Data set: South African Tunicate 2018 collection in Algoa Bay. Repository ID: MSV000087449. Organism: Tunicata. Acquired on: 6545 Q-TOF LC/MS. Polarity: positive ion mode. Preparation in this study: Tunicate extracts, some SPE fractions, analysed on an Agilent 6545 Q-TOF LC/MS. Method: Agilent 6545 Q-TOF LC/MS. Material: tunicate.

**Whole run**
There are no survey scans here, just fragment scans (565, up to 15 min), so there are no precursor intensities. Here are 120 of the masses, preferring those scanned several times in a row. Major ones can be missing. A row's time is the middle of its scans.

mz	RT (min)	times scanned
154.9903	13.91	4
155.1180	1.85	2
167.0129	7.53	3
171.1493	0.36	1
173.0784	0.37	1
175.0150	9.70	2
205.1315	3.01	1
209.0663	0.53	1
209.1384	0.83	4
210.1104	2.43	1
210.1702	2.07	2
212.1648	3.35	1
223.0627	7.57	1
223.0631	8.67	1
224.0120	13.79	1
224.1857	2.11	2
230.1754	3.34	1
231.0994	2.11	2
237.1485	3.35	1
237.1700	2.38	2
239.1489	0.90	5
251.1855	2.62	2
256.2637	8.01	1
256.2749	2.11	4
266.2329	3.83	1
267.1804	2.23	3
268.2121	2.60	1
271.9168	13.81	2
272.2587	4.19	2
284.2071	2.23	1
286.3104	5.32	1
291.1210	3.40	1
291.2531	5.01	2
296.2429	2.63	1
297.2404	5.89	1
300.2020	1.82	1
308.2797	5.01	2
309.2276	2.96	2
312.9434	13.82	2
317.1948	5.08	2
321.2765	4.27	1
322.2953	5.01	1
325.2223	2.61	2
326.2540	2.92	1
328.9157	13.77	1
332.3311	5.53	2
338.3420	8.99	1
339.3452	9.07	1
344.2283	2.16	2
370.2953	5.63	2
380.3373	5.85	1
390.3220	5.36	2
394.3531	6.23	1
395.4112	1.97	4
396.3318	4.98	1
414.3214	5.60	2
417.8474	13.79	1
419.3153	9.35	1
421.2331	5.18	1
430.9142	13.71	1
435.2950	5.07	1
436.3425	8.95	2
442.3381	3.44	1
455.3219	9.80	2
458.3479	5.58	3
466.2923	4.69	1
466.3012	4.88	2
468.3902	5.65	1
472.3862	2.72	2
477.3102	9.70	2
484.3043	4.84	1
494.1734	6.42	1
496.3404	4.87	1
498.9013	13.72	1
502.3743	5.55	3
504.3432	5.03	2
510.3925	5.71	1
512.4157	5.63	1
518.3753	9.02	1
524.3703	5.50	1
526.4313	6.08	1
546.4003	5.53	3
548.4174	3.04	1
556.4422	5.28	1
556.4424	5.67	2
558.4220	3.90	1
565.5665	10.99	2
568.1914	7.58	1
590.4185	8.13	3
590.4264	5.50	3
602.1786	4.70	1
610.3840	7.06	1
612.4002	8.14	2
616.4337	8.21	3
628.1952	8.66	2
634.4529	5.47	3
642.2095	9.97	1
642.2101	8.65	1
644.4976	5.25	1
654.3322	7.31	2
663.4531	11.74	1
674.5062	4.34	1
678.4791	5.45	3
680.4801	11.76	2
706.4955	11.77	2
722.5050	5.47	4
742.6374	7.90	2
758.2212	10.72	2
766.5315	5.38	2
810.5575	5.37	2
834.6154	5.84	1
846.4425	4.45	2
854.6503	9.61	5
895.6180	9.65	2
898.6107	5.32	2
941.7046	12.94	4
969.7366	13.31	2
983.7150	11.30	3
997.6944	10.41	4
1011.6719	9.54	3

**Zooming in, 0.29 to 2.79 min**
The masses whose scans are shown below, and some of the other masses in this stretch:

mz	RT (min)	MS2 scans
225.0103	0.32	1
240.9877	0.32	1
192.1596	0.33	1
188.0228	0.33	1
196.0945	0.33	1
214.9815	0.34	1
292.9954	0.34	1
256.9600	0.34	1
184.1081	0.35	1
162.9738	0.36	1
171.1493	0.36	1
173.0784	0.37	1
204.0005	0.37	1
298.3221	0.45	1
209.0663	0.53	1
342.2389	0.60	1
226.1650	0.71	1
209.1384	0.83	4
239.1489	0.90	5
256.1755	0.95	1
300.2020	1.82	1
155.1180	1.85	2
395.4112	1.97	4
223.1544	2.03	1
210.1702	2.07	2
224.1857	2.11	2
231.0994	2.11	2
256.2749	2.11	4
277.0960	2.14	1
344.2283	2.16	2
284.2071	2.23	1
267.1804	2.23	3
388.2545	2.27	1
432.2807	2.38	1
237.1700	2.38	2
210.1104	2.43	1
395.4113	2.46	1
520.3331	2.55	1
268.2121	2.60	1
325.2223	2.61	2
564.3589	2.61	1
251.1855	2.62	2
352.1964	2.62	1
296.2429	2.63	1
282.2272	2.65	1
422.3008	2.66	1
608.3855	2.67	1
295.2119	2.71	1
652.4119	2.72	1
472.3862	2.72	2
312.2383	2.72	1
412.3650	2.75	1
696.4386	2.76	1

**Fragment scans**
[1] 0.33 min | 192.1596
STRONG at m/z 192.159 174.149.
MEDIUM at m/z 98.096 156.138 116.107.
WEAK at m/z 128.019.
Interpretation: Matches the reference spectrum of Triisopropanolamine. Formula C9H21NO3, ion [M+H]+, structure CC(O)CN(CC(C)O)CC(C)O.
Peak assignments:
- 98.096 = C6H12N+
- 116.107 = C6H14NO+ (C3H8O2 lost)
- 156.138 = C9H18NO+ (2 H2O lost)
- 174.149 = C9H20NO2+ (H2O lost)
- 192.159 = C9H22NO3+ precursor

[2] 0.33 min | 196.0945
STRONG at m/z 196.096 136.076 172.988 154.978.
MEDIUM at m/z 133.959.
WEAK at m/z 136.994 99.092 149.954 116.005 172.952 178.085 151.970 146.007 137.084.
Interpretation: Unassigned.

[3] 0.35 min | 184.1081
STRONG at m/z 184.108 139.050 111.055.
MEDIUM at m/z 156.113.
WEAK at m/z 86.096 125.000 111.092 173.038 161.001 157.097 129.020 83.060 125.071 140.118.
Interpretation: Composition C8H14N3O2+; not identified further.
Peak assignments:
- 83.060 = C4H7N2+
- 86.096 = C5H12N+ (C3H2N2O2 lost)
- 111.055 = C5H7N2O+ (C3H7NO lost)
- 111.092 = C6H11N2+ (C2H3NO2 lost)
- 125.071 = C6H9N2O+ (C2H5NO lost)
- 139.050 = C6H7N2O2+ (C2H7N lost)
- 140.118 = C7H14N3+ (CO2 lost)
- 156.113 = C7H14N3O+ (CO lost)
- 157.097 = C7H13N2O2+ (HCN lost)
- 184.108 = C8H14N3O2+ precursor

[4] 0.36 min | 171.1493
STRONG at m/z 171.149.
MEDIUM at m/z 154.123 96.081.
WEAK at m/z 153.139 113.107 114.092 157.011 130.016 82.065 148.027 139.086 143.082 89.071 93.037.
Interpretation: Likely formula C9H18N2O ([M+H]+, ion C9H19N2O+).
Peak assignments:
- 82.065 = C5H8N+ (C4H11NO lost)
- 89.071 = C3H9N2O+ (C6H10 lost)
- 96.081 = C6H10N+ (C3H9NO lost)
- 113.107 = C6H13N2+ (C3H6O lost)
- 114.092 = C6H12NO+ (C3H7N lost)
- 153.139 = C9H17N2+ (H2O lost)
- 154.123 = C9H16NO+ (NH3 lost)
- 171.149 = C9H19N2O+ precursor

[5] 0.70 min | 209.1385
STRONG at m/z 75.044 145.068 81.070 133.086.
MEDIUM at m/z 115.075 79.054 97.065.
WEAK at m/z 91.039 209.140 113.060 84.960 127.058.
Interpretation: Likely formula C9H20O5 ([M+H]+, ion C9H21O5+). Likely class: Glycerolipids.
Peak assignments:
- 75.044 = C3H7O2+
- 79.054 = C6H7+
- 81.070 = C6H9+
- 91.039 = C3H7O3+
- 97.065 = C6H9O+
- 113.060 = C6H9O2+
- 115.075 = C6H11O2+
- 133.086 = C6H13O3+ (C3H8O2 lost)
- 209.140 = C9H21O5+ precursor
Ranked candidates for C9H20O5 [M+H]+:
- 34% 3-[2-(2-hydroxypropoxy)propoxy]propane-1,2-diol, CC(O)COC(C)COCC(O)CO
- 5% 2,3-bis(2-hydroxypropoxy)propan-1-ol, CC(O)COCC(CO)OCC(C)O
- 3% CC(O)COCC(C)OCC(O)CO (in silico)
- 3% 1,3-bis(2-hydroxypropoxy)propan-2-ol, CC(O)COCC(O)COCC(C)O
- 55% not listed

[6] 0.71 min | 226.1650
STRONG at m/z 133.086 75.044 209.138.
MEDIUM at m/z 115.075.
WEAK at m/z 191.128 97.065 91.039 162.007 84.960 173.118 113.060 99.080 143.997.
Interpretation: Likely formula C9H20O5 ([M+NH4]+, ion C9H24NO5+). Likely class: Glycerolipids.
Peak assignments:
- 75.044 = C3H7O2+
- 91.039 = C3H7O3+
- 97.065 = C6H9O+
- 99.080 = C6H11O+
- 113.060 = C6H9O2+
- 115.075 = C6H11O2+
- 133.086 = C6H13O3+
- 173.118 = C9H17O3+ (2 H2O + NH3 lost)
- 191.128 = C9H19O4+ (H2O + NH3 lost)
- 209.138 = C9H21O5+ (NH3 lost)
Ranked candidates for C9H20O5 [M+NH4]+:
- 15% 3-[2-(2-hydroxypropoxy)propoxy]propane-1,2-diol, CC(O)COC(C)COCC(O)CO
- 11% 1,3-bis(2-hydroxypropoxy)propan-2-ol, CC(O)COCC(O)COCC(C)O
- 5% 2,3-bis(2-hydroxypropoxy)propan-1-ol, CC(O)COCC(CO)OCC(C)O
- 69% not listed

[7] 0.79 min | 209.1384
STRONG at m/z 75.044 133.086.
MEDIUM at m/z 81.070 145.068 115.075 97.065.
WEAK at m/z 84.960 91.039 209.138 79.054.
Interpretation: Likely formula C9H20O5 ([M+H]+, ion C9H21O5+). Likely class: Glycerolipids.
Peak assignments:
- 75.044 = C3H7O2+
- 79.054 = C6H7+
- 81.070 = C6H9+
- 91.039 = C3H7O3+
- 97.065 = C6H9O+
- 115.075 = C6H11O2+
- 133.086 = C6H13O3+ (C3H8O2 lost)
- 209.138 = C9H21O5+ precursor
Ranked candidates for C9H20O5 [M+H]+:
- 34% 3-[2-(2-hydroxypropoxy)propoxy]propane-1,2-diol, CC(O)COC(C)COCC(O)CO
- 5% 2,3-bis(2-hydroxypropoxy)propan-1-ol, CC(O)COCC(CO)OCC(C)O
- 3% CC(O)COCC(C)OCC(O)CO (in silico)
- 3% 1,3-bis(2-hydroxypropoxy)propan-2-ol, CC(O)COCC(O)COCC(C)O
- 55% not listed

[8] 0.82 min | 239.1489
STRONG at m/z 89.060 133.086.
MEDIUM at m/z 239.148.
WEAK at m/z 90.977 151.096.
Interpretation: [M+H]+ of C10H22O6, probably pentaethylene glycol, OCCOCCOCCOCCOCCO.
Peak assignments:
- 89.060 = C4H9O2+
- 133.086 = C6H13O3+
- 151.096 = C6H15O4+ (C4H8O2 lost)
- 239.148 = C10H23O6+ precursor
Ranked candidates for C10H22O6 [M+H]+:
- 89% pentaethylene glycol, OCCOCCOCCOCCOCCO
- 11% not listed

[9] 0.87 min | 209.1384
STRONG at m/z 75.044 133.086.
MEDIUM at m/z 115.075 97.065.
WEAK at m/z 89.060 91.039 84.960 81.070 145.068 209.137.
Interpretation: Likely formula C9H20O5 ([M+H]+, ion C9H21O5+). Likely class: Glycerolipids.
Peak assignments:
- 75.044 = C3H7O2+
- 81.070 = C6H9+
- 89.060 = C4H9O2+
- 91.039 = C3H7O3+
- 97.065 = C6H9O+
- 115.075 = C6H11O2+
- 133.086 = C6H13O3+ (C3H8O2 lost)
- 209.137 = C9H21O5+ precursor
Ranked candidates for C9H20O5 [M+H]+:
- 34% 3-[2-(2-hydroxypropoxy)propoxy]propane-1,2-diol, CC(O)COC(C)COCC(O)CO
- 5% 2,3-bis(2-hydroxypropoxy)propan-1-ol, CC(O)COCC(CO)OCC(C)O
- 3% CC(O)COCC(C)OCC(O)CO (in silico)
- 3% 1,3-bis(2-hydroxypropoxy)propan-2-ol, CC(O)COCC(O)COCC(C)O
- 55% not listed

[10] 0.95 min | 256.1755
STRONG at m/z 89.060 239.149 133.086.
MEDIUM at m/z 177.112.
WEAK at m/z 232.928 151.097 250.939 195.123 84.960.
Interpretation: Appears at about the same time as scan 8, and the two masses fit one molecule, C10H22O6, as [M+H]+ there and [M+NH4]+ here. [M+NH4]+ of C10H22O6: pentaethylene glycol, OCCOCCOCCOCCOCCO. Likely class: Organooxygen compounds.
Peak assignments:
- 89.060 = C4H9O2+
- 133.086 = C6H13O3+
- 151.097 = C6H15O4+
- 177.112 = C8H17O4+
- 195.123 = C8H19O5+ (C2H7NO lost)
- 239.149 = C10H23O6+ (NH3 lost)
Ranked candidates for C10H22O6 [M+NH4]+:
- 91% pentaethylene glycol, OCCOCCOCCOCCOCCO
- 9% not listed

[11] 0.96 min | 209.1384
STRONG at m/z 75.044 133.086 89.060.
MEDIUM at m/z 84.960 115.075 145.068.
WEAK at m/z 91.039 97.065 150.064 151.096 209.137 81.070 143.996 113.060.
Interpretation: Likely formula C9H20O5 ([M+H]+, ion C9H21O5+). Likely class: Glycerolipids.
Peak assignments:
- 75.044 = C3H7O2+
- 81.070 = C6H9+
- 89.060 = C4H9O2+
- 91.039 = C3H7O3+
- 97.065 = C6H9O+
- 113.060 = C6H9O2+
- 115.075 = C6H11O2+
- 133.086 = C6H13O3+ (C3H8O2 lost)
- 151.096 = C6H15O4+ (C3H6O lost)
- 209.137 = C9H21O5+ precursor
Ranked candidates for C9H20O5 [M+H]+:
- 34% 3-[2-(2-hydroxypropoxy)propoxy]propane-1,2-diol, CC(O)COC(C)COCC(O)CO
- 5% 2,3-bis(2-hydroxypropoxy)propan-1-ol, CC(O)COCC(CO)OCC(C)O
- 3% CC(O)COCC(C)OCC(O)CO (in silico)
- 3% 1,3-bis(2-hydroxypropoxy)propan-2-ol, CC(O)COCC(O)COCC(C)O
- 55% not listed

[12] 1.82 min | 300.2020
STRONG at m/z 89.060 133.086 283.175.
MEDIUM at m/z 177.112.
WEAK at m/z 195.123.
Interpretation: [M+NH4]+ of C12H26O7: Hexaethylene glycol, OCCOCCOCCOCCOCCOCCO. Likely class: Organooxygen compounds.
Peak assignments:
- 89.060 = C4H9O2+
- 133.086 = C6H13O3+
- 195.123 = C8H19O5+
- 283.175 = C12H27O7+ (NH3 lost)
Ranked candidates for C12H26O7 [M+NH4]+:
- 95% Hexaethylene glycol, OCCOCCOCCOCCOCCOCCO
- 5% not listed

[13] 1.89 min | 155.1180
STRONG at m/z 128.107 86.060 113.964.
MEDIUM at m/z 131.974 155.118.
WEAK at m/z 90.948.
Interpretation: Likely formula C8H14N2O ([M+H]+, ion C8H15N2O+).
Peak assignments:
- 86.060 = C4H8NO+ (C4H7N lost)
- 128.107 = C7H14NO+ (HCN lost)
- 155.118 = C8H15N2O+ precursor
Ranked candidates for C8H14N2O [M+H]+:
- 14% 4-propan-2-ylmorpholine-3-carbonitrile, CC(C)N1CCOCC1C#N
- 3% 2-methyl-2-morpholin-4-ylpropanenitrile, CC(C)(C#N)N1CCOCC1
- 83% not listed

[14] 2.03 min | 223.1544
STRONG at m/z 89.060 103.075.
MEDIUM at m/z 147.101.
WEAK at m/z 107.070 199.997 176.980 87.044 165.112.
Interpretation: Likely formula C10H22O5 ([M+H]+, ion C10H23O5+). Likely class: Organooxygen compounds.
Peak assignments:
- 87.044 = C4H7O2+
- 89.060 = C4H9O2+
- 103.075 = C5H11O2+
- 107.070 = C4H11O3+
- 147.101 = C7H15O3+ (C3H8O2 lost)
- 165.112 = C7H17O4+ (C3H6O lost)
Ranked candidates for C10H22O5 [M+H]+:
- 11% CC(O)COC(C)COCCOCCO (in silico)
- 9% 2-[2-[2-(2-hydroxyethoxy)ethoxy]propoxy]propan-1-ol, CC(CO)OCC(C)OCCOCCO
- 4% CC(CO)OC(C)COCCOCCO (in silico)
- 76% not listed

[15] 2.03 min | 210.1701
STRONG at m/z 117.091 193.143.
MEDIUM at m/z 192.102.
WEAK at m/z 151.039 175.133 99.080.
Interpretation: Likely formula C9H20O4 ([M+NH4]+, ion C9H24NO4+). Likely class: Organooxygen compounds.
Peak assignments:
- 99.080 = C6H11O+
- 117.091 = C6H13O2+
- 175.133 = C9H19O3+ (H2O + NH3 lost)
- 193.143 = C9H21O4+ (NH3 lost)
Ranked candidates for C9H20O4 [M+NH4]+:
- 12% 1-[2-(2-hydroxypropoxy)propoxy]propan-2-ol, CC(O)COCC(C)OCC(C)O
- 8% 3-[3-(3-hydroxypropoxy)propoxy]propan-1-ol, OCCCOCCCOCCCO
- 80% not listed

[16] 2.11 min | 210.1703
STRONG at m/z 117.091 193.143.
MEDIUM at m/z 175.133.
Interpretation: Likely formula C9H20O4 ([M+NH4]+, ion C9H24NO4+). Likely class: Organooxygen compounds.
Peak assignments:
- 117.091 = C6H13O2+
- 175.133 = C9H19O3+ (H2O + NH3 lost)
- 193.143 = C9H21O4+ (NH3 lost)
Ranked candidates for C9H20O4 [M+NH4]+:
- 12% 1-[2-(2-hydroxypropoxy)propoxy]propan-2-ol, CC(O)COCC(C)OCC(C)O
- 8% 3-[3-(3-hydroxypropoxy)propoxy]propan-1-ol, OCCCOCCCOCCCO
- 80% not listed

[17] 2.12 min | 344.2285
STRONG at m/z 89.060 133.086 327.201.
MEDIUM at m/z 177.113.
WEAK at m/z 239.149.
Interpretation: [M+NH4]+ of C14H30O8: heptaethylene glycol, OCCOCCOCCOCCOCCOCCOCCO. Likely class: Organooxygen compounds.
Peak assignments:
- 89.060 = C4H9O2+
- 133.086 = C6H13O3+
- 177.113 = C8H17O4+
- 239.149 = C10H23O6+
- 327.201 = C14H31O8+ (NH3 lost)
Ranked candidates for C14H30O8 [M+NH4]+:
- 96% heptaethylene glycol, OCCOCCOCCOCCOCCOCCOCCO
- 4% not listed

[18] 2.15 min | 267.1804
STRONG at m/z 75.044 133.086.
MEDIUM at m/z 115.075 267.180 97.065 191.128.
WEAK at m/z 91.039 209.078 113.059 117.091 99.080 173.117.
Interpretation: Likely formula C12H26O6 ([M+H]+, ion C12H27O6+).
Peak assignments:
- 75.044 = C3H7O2+
- 91.039 = C3H7O3+
- 97.065 = C6H9O+
- 99.080 = C6H11O+
- 113.059 = C6H9O2+
- 115.075 = C6H11O2+
- 117.091 = C6H13O2+
- 133.086 = C6H13O3+
- 173.117 = C9H17O3+
- 191.128 = C9H19O4+ (C3H8O2 lost)
- 267.180 = C12H27O6+ precursor
Ranked candidates for C12H26O6 [M+H]+:
- 17% 1-[2,3-bis(2-hydroxypropoxy)propoxy]propan-2-ol, CC(O)COCC(COCC(C)O)OCC(C)O
- 7% CC(O)COCC(O)COCC(C)OCC(C)O (in silico)
- 4% 3-[2,3-bis(3-hydroxypropoxy)propoxy]propan-1-ol, OCCCOCC(COCCCO)OCCCO
- 4% 2-[2,3-bis(2-hydroxypropoxy)propoxy]propan-1-ol, CC(O)COCC(COC(C)CO)OCC(C)O
- 68% not listed

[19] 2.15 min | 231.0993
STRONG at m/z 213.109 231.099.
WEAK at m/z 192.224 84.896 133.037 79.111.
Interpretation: Elutes with scan 15, and together they fit one molecule, C9H20O4, as [M+NH4]+ there and [M+K]+ here. The ion is then C9H20KO4+.

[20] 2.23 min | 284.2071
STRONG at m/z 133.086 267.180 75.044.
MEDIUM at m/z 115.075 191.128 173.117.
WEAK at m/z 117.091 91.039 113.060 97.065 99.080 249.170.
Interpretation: Comes out with scan 18, and the two masses fit one molecule, C12H26O6, as [M+H]+ there and [M+NH4]+ here. The ion is then C12H30NO6+.
Peak assignments:
- 75.044 = C3H7O2+
- 91.039 = C3H7O3+
- 97.065 = C6H9O+
- 99.080 = C6H11O+
- 113.060 = C6H9O2+
- 115.075 = C6H11O2+
- 117.091 = C6H13O2+
- 133.086 = C6H13O3+
- 173.117 = C9H17O3+
- 191.128 = C9H19O4+
- 249.170 = C12H25O5+ (H2O + NH3 lost)
- 267.180 = C12H27O6+ (NH3 lost)
Ranked candidates for C12H26O6 [M+NH4]+:
- 23% 3-[2,3-bis(3-hydroxypropoxy)propoxy]propan-1-ol, OCCCOCC(COCCCO)OCCCO
- 10% 1-[2,3-bis(2-hydroxypropoxy)propoxy]propan-2-ol, CC(O)COCC(COCC(C)O)OCC(C)O
- 67% not listed

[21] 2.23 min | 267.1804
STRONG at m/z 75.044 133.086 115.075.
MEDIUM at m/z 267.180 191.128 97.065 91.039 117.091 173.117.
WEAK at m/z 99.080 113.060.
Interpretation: Composition C12H27O6+; not identified further.
Peak assignments:
- 75.044 = C3H7O2+
- 91.039 = C3H7O3+
- 97.065 = C6H9O+
- 99.080 = C6H11O+
- 113.060 = C6H9O2+
- 115.075 = C6H11O2+
- 117.091 = C6H13O2+
- 133.086 = C6H13O3+
- 173.117 = C9H17O3+
- 191.128 = C9H19O4+ (C3H8O2 lost)
- 267.180 = C12H27O6+ precursor

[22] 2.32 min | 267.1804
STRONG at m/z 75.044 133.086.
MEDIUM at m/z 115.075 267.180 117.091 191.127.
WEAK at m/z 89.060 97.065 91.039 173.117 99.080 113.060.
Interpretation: Likely formula C12H26O6 ([M+H]+, ion C12H27O6+).
Peak assignments:
- 75.044 = C3H7O2+
- 89.060 = C4H9O2+
- 91.039 = C3H7O3+
- 97.065 = C6H9O+
- 99.080 = C6H11O+
- 113.060 = C6H9O2+
- 115.075 = C6H11O2+
- 117.091 = C6H13O2+
- 133.086 = C6H13O3+
- 173.117 = C9H17O3+
- 191.127 = C9H19O4+ (C3H8O2 lost)
- 267.180 = C12H27O6+ precursor
Ranked candidates for C12H26O6 [M+H]+:
- 17% 1-[2,3-bis(2-hydroxypropoxy)propoxy]propan-2-ol, CC(O)COCC(COCC(C)O)OCC(C)O
- 7% CC(O)COCC(O)COCC(C)OCC(C)O (in silico)
- 4% 3-[2,3-bis(3-hydroxypropoxy)propoxy]propan-1-ol, OCCCOCC(COCCCO)OCCCO
- 4% 2-[2,3-bis(2-hydroxypropoxy)propoxy]propan-1-ol, CC(O)COCC(COC(C)CO)OCC(C)O
- 68% not listed

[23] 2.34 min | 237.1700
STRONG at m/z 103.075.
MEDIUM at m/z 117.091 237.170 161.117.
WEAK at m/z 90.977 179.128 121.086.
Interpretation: Likely formula C11H24O5 ([M+H]+, ion C11H25O5+). Likely class: Organooxygen compounds.
Peak assignments:
- 103.075 = C5H11O2+
- 117.091 = C6H13O2+
- 121.086 = C5H13O3+
- 161.117 = C8H17O3+ (C3H8O2 lost)
- 179.128 = C8H19O4+ (C3H6O lost)
- 237.170 = C11H25O5+ precursor
Ranked candidates for C11H24O5 [M+H]+:
- 29% CC(O)COC(C)COC(C)COCCO
- 6% CC(CO)OCC(C)OCC(C)OCCO (in silico)
- 65% not listed

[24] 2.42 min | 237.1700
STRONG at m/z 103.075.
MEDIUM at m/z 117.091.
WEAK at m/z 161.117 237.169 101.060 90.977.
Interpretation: Likely formula C11H24O5 ([M+H]+, ion C11H25O5+). Likely class: Organooxygen compounds.
Peak assignments:
- 101.060 = C5H9O2+
- 103.075 = C5H11O2+
- 117.091 = C6H13O2+
- 161.117 = C8H17O3+ (C3H8O2 lost)
- 237.169 = C11H25O5+ precursor
Ranked candidates for C11H24O5 [M+H]+:
- 29% CC(O)COC(C)COC(C)COCCO
- 6% CC(CO)OCC(C)OCC(C)OCCO (in silico)
- 65% not listed

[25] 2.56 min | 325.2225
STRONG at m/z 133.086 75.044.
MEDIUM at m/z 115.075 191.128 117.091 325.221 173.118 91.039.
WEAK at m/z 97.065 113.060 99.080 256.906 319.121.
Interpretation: Likely formula C15H32O7 ([M+H]+, ion C15H33O7+).
Peak assignments:
- 75.044 = C3H7O2+
- 91.039 = C3H7O3+
- 97.065 = C6H9O+
- 99.080 = C6H11O+
- 113.060 = C6H9O2+
- 115.075 = C6H11O2+
- 117.091 = C6H13O2+
- 133.086 = C6H13O3+
- 173.118 = C9H17O3+
- 191.128 = C9H19O4+
- 325.221 = C15H33O7+ precursor
Ranked candidates for C15H32O7 [M+H]+:
- 12% CC(O)COCC(COCC(C)OCC(C)O)OCC(C)O
- 5% CC(O)COC(C)COCC(O)COC(C)COC(C)CO
- 83% not listed

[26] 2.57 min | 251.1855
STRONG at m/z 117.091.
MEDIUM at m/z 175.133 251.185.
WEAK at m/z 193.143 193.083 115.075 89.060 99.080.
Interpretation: Likely formula C12H26O5 ([M+H]+, ion C12H27O5+). Likely class: Organooxygen compounds.
Peak assignments:
- 89.060 = C4H9O2+
- 99.080 = C6H11O+
- 115.075 = C6H11O2+
- 117.091 = C6H13O2+
- 175.133 = C9H19O3+ (C3H8O2 lost)
- 193.143 = C9H21O4+ (C3H6O lost)
- 251.185 = C12H27O5+ precursor
Ranked candidates for C12H26O5 [M+H]+:
- 29% CC(O)COCC(C)OC(C)COCC(C)O
- 18% Tetrapropylene glycol, CC(O)COC(C)COC(C)COC(C)CO
- 17% CC(O)COC(C)COCC(C)OCC(C)O
- 9% 1-[2-[2-(2-hydroxypropoxy)propoxy]propoxy]propan-2-ol, CC(O)COCC(C)OCC(C)OCC(C)O
- 9% 3-[3-[3-(3-hydroxypropoxy)propoxy]propoxy]propan-1-ol, OCCCOCCCOCCCOCCCO
- 18% not listed

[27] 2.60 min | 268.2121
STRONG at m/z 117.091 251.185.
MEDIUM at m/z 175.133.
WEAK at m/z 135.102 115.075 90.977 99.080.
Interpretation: Appears at about the same time as scan 26, and the two masses fit one molecule, C12H26O5, as [M+H]+ there and [M+NH4]+ here. That would make the ion C12H30NO5+.
Peak assignments:
- 99.080 = C6H11O+
- 115.075 = C6H11O2+
- 117.091 = C6H13O2+
- 135.102 = C6H15O3+
- 175.133 = C9H19O3+
- 251.185 = C12H27O5+ (NH3 lost)
Ranked candidates for C12H26O5 [M+NH4]+:
- 22% 3-[3-[3-(3-hydroxypropoxy)propoxy]propoxy]propan-1-ol, OCCCOCCCOCCCOCCCO
- 10% CC(O)COCC(C)OC(C)COCC(C)O
- 3% CC(O)COC(C)COCC(C)OCC(C)O
- 65% not listed

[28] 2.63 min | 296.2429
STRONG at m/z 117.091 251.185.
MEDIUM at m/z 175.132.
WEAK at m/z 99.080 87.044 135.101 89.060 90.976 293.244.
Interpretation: Tentatively CCOCC(C)OCC(C)OCC(C)OCC(C)O (C14H30O5, [M+NH4]+). Likely class: Organooxygen compounds.
Peak assignments:
- 87.044 = C4H7O2+
- 89.060 = C4H9O2+
- 99.080 = C6H11O+
- 117.091 = C6H13O2+
- 135.101 = C6H15O3+
- 251.185 = C12H27O5+ (C2H7N lost)
Ranked candidates for C14H30O5 [M+NH4]+:
- 61% CCOCC(C)OCC(C)OCC(C)OCC(C)O
- 6% 2-[2-[2-(2-ethoxypropoxy)propoxy]propoxy]propan-1-ol, CCOC(C)COC(C)COC(C)COC(C)CO
- 33% not listed

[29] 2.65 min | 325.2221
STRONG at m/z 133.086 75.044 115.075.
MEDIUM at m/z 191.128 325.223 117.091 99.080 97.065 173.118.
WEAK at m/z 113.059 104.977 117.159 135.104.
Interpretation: Likely formula C15H32O7 ([M+H]+, ion C15H33O7+).
Peak assignments:
- 75.044 = C3H7O2+
- 97.065 = C6H9O+
- 99.080 = C6H11O+
- 113.059 = C6H9O2+
- 115.075 = C6H11O2+
- 117.091 = C6H13O2+
- 133.086 = C6H13O3+
- 173.118 = C9H17O3+
- 191.128 = C9H19O4+
- 325.223 = C15H33O7+ precursor
Ranked candidates for C15H32O7 [M+H]+:
- 12% CC(O)COCC(COCC(C)OCC(C)O)OCC(C)O
- 5% CC(O)COC(C)COCC(O)COC(C)COC(C)CO
- 83% not listed

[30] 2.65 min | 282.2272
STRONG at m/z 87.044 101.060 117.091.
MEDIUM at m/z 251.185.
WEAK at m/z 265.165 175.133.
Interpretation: Best ion formula, uncertain: C13H32NO5+. This spectrum alone may not be enough to confirm it.
Peak assignments:
- 87.044 = C4H7O2+
- 101.060 = C5H9O2+
- 117.091 = C6H13O2+
- 251.185 = C12H27O5+ (CH5N lost)

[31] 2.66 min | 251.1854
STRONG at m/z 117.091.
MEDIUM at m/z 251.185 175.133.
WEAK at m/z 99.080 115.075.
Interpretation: Composition C12H27O5+; not identified further. Likely class: Organooxygen compounds.
Peak assignments:
- 99.080 = C6H11O+
- 115.075 = C6H11O2+
- 117.091 = C6H13O2+
- 175.133 = C9H19O3+ (C3H8O2 lost)
- 251.185 = C12H27O5+ precursor

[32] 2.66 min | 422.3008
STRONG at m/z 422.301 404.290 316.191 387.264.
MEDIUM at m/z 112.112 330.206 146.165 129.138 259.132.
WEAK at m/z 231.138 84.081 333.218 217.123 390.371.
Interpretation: Best ion formula, uncertain: C23H40N3O4+.
Peak assignments:
- 84.081 = C5H10N+
- 112.112 = C7H14N+
- 129.138 = C7H17N2+
- 146.165 = C7H20N3+
- 217.123 = C14H17O2+
- 231.138 = C15H19O2+
- 330.206 = C20H28NO3+
- 333.218 = C19H29N2O3+ (C4H11NO lost)
- 387.264 = C23H35N2O3+ (H2O + NH3 lost)
- 404.290 = C23H38N3O3+ (H2O lost)
- 422.301 = C23H40N3O4+ precursor

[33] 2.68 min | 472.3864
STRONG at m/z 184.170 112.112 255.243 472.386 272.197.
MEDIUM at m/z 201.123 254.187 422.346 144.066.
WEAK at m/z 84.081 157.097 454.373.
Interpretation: Likely formula C24H49N5O4 ([M+H]+, ion C24H50N5O4+).
Peak assignments:
- 84.081 = C5H10N+
- 112.112 = C7H14N+
- 144.066 = C6H10NO3+
- 157.097 = C7H13N2O2+
- 184.170 = C11H22NO+
- 201.123 = C9H17N2O3+
- 254.187 = C13H24N3O2+
- 255.243 = C15H31N2O+
- 272.197 = C13H26N3O3+
- 454.373 = C24H48N5O3+ (H2O lost)
- 472.386 = C24H50N5O4+ precursor

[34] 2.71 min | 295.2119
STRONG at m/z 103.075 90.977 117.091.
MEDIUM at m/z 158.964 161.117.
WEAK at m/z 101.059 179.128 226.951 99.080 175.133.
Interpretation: Likely formula C14H30O6 ([M+H]+, ion C14H31O6+).
Peak assignments:
- 99.080 = C6H11O+
- 101.059 = C5H9O2+
- 103.075 = C5H11O2+
- 117.091 = C6H13O2+
- 161.117 = C8H17O3+
- 175.133 = C9H19O3+
- 179.128 = C8H19O4+
Ranked candidates for C14H30O6 [M+H]+:
- 7% CC(O)COC(C)COC(C)COC(C)COCCO (in silico)
- 6% OCCCOCCCOCCCOCCCOCCO (in silico)
- 87% not listed

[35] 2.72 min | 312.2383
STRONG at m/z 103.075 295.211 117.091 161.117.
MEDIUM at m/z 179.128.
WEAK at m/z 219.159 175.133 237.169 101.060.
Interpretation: Elutes with scan 34, and the two masses fit one molecule, C14H30O6, as [M+H]+ there and [M+NH4]+ here. The ion is then C14H34NO6+.
Peak assignments:
- 101.060 = C5H9O2+
- 103.075 = C5H11O2+
- 117.091 = C6H13O2+
- 161.117 = C8H17O3+
- 179.128 = C8H19O4+
- 219.159 = C11H23O4+
- 237.169 = C11H25O5+ (C3H9NO lost)
- 295.211 = C14H31O6+ (NH3 lost)
Ranked candidates for C14H30O6 [M+NH4]+:
- 10% OCCCOCCCOCCCOCCOCCCO (in silico)
- 3% OCCCOCCCOCCCOCCCOCCO (in silico)
- 87% not listed

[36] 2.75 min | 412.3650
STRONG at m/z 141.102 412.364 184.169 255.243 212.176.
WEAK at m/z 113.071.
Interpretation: By mass alone: 113.071 C5H9N2O+. Ranked ion formulas (unconfirmed): C22H46N5O2+, score 0.31.

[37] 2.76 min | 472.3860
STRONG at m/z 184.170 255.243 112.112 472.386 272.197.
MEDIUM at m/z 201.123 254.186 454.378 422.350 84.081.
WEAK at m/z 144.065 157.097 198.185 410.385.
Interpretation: Likely formula C24H49N5O4 ([M+H]+, ion C24H50N5O4+).
Peak assignments:
- 84.081 = C5H10N+
- 112.112 = C7H14N+
- 144.065 = C6H10NO3+
- 157.097 = C7H13N2O2+
- 184.170 = C11H22NO+
- 198.185 = C12H24NO+
- 201.123 = C9H17N2O3+
- 254.186 = C13H24N3O2+
- 255.243 = C15H31N2O+
- 272.197 = C13H26N3O3+
- 410.385 = C23H48N5O+ (CH2O3 lost)
- 422.350 = C23H44N5O2+
- 454.378 = C24H48N5O3+ (H2O lost)
- 472.386 = C24H50N5O4+ precursor

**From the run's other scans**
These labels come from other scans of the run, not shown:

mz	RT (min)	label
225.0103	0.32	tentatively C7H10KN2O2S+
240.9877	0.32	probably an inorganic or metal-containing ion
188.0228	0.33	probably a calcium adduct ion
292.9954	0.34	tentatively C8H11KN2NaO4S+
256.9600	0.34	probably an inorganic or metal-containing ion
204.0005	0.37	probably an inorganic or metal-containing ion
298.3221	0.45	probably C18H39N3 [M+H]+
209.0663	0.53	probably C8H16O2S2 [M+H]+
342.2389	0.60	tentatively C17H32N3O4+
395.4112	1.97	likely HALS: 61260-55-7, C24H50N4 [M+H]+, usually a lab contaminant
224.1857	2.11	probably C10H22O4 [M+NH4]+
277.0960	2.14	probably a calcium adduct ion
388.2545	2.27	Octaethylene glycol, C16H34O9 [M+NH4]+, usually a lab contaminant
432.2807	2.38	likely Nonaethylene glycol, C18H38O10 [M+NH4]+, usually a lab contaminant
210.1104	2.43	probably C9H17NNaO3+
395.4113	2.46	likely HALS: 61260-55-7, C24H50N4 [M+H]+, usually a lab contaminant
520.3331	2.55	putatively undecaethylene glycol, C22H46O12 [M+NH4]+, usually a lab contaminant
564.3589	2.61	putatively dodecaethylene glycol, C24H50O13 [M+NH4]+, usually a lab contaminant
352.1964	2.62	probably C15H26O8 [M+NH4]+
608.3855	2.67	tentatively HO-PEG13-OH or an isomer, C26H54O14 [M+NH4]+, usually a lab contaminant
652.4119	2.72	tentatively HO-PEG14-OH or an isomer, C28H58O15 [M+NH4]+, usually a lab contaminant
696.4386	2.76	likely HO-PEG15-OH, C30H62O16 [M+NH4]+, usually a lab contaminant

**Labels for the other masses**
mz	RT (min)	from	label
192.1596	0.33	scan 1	putatively Triisopropanolamine, C9H21NO3 [M+H]+, usually a lab contaminant
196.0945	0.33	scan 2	no label
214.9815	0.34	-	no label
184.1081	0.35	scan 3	C8H14N3O2+
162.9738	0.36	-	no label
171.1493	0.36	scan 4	probably C9H18N2O [M+H]+
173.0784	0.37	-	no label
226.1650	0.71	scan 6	probably C9H20O5 [M+NH4]+
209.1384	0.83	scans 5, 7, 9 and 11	probably C9H20O5 [M+H]+
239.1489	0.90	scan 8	likely pentaethylene glycol, C10H22O6 [M+H]+, usually a lab contaminant
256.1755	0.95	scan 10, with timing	probably [M+NH4]+ of the molecule that gives 239.1489 (likely pentaethylene glycol), usually a lab contaminant
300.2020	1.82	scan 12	Hexaethylene glycol, C12H26O7 [M+NH4]+, usually a lab contaminant
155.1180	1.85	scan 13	probably C8H14N2O [M+H]+
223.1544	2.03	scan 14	probably C10H22O5 [M+H]+
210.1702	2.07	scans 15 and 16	probably C9H20O4 [M+NH4]+
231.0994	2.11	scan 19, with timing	probably [M+K]+ of the molecule that gives 210.1702 (C9H20O4)
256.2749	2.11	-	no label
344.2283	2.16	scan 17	heptaethylene glycol, C14H30O8 [M+NH4]+, usually a lab contaminant
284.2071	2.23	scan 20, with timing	probably [M+NH4]+ of the molecule that gives 267.1804 (C12H26O6)
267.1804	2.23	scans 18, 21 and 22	probably C12H26O6 [M+H]+
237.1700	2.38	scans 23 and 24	probably C11H24O5 [M+H]+
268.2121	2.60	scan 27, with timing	probably [M+NH4]+ of the molecule that gives 251.1855 (C12H26O5)
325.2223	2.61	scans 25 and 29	probably C15H32O7 [M+H]+
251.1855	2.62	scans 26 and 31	probably C12H26O5 [M+H]+
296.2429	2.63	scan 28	tentatively CCOCC(C)OCC(C)OCC(C)OCC(C)O, C14H30O5 [M+NH4]+, usually a lab contaminant
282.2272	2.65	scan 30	tentatively C13H32NO5+
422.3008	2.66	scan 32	tentatively C23H40N3O4+
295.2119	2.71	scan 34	probably C14H30O6 [M+H]+
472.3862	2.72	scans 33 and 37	probably C24H49N5O4 [M+H]+
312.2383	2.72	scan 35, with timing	probably [M+NH4]+ of the molecule that gives 295.2119 (C14H30O6)
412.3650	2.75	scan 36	no label

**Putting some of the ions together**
- At 0.90 min, 2 masses probably come from one molecule, likely pentaethylene glycol (C10H22O6), usually a lab contaminant: 239.1489 [M+H]+ and 256.1755 [M+NH4]+.
- At 2.07 min, 2 masses probably come from one molecule, C9H20O4: 210.1702 [M+NH4]+ and 231.0994 [M+K]+.
- At 2.23 min, 2 masses probably come from one molecule, C12H26O6: 267.1804 [M+H]+ and 284.2071 [M+NH4]+.
- At 2.62 min, 2 masses probably come from one molecule, C12H26O5: 251.1855 [M+H]+ and 268.2121 [M+NH4]+.
- At 2.71 min, 2 masses probably come from one molecule, C14H30O6: 295.2119 [M+H]+ and 312.2383 [M+NH4]+.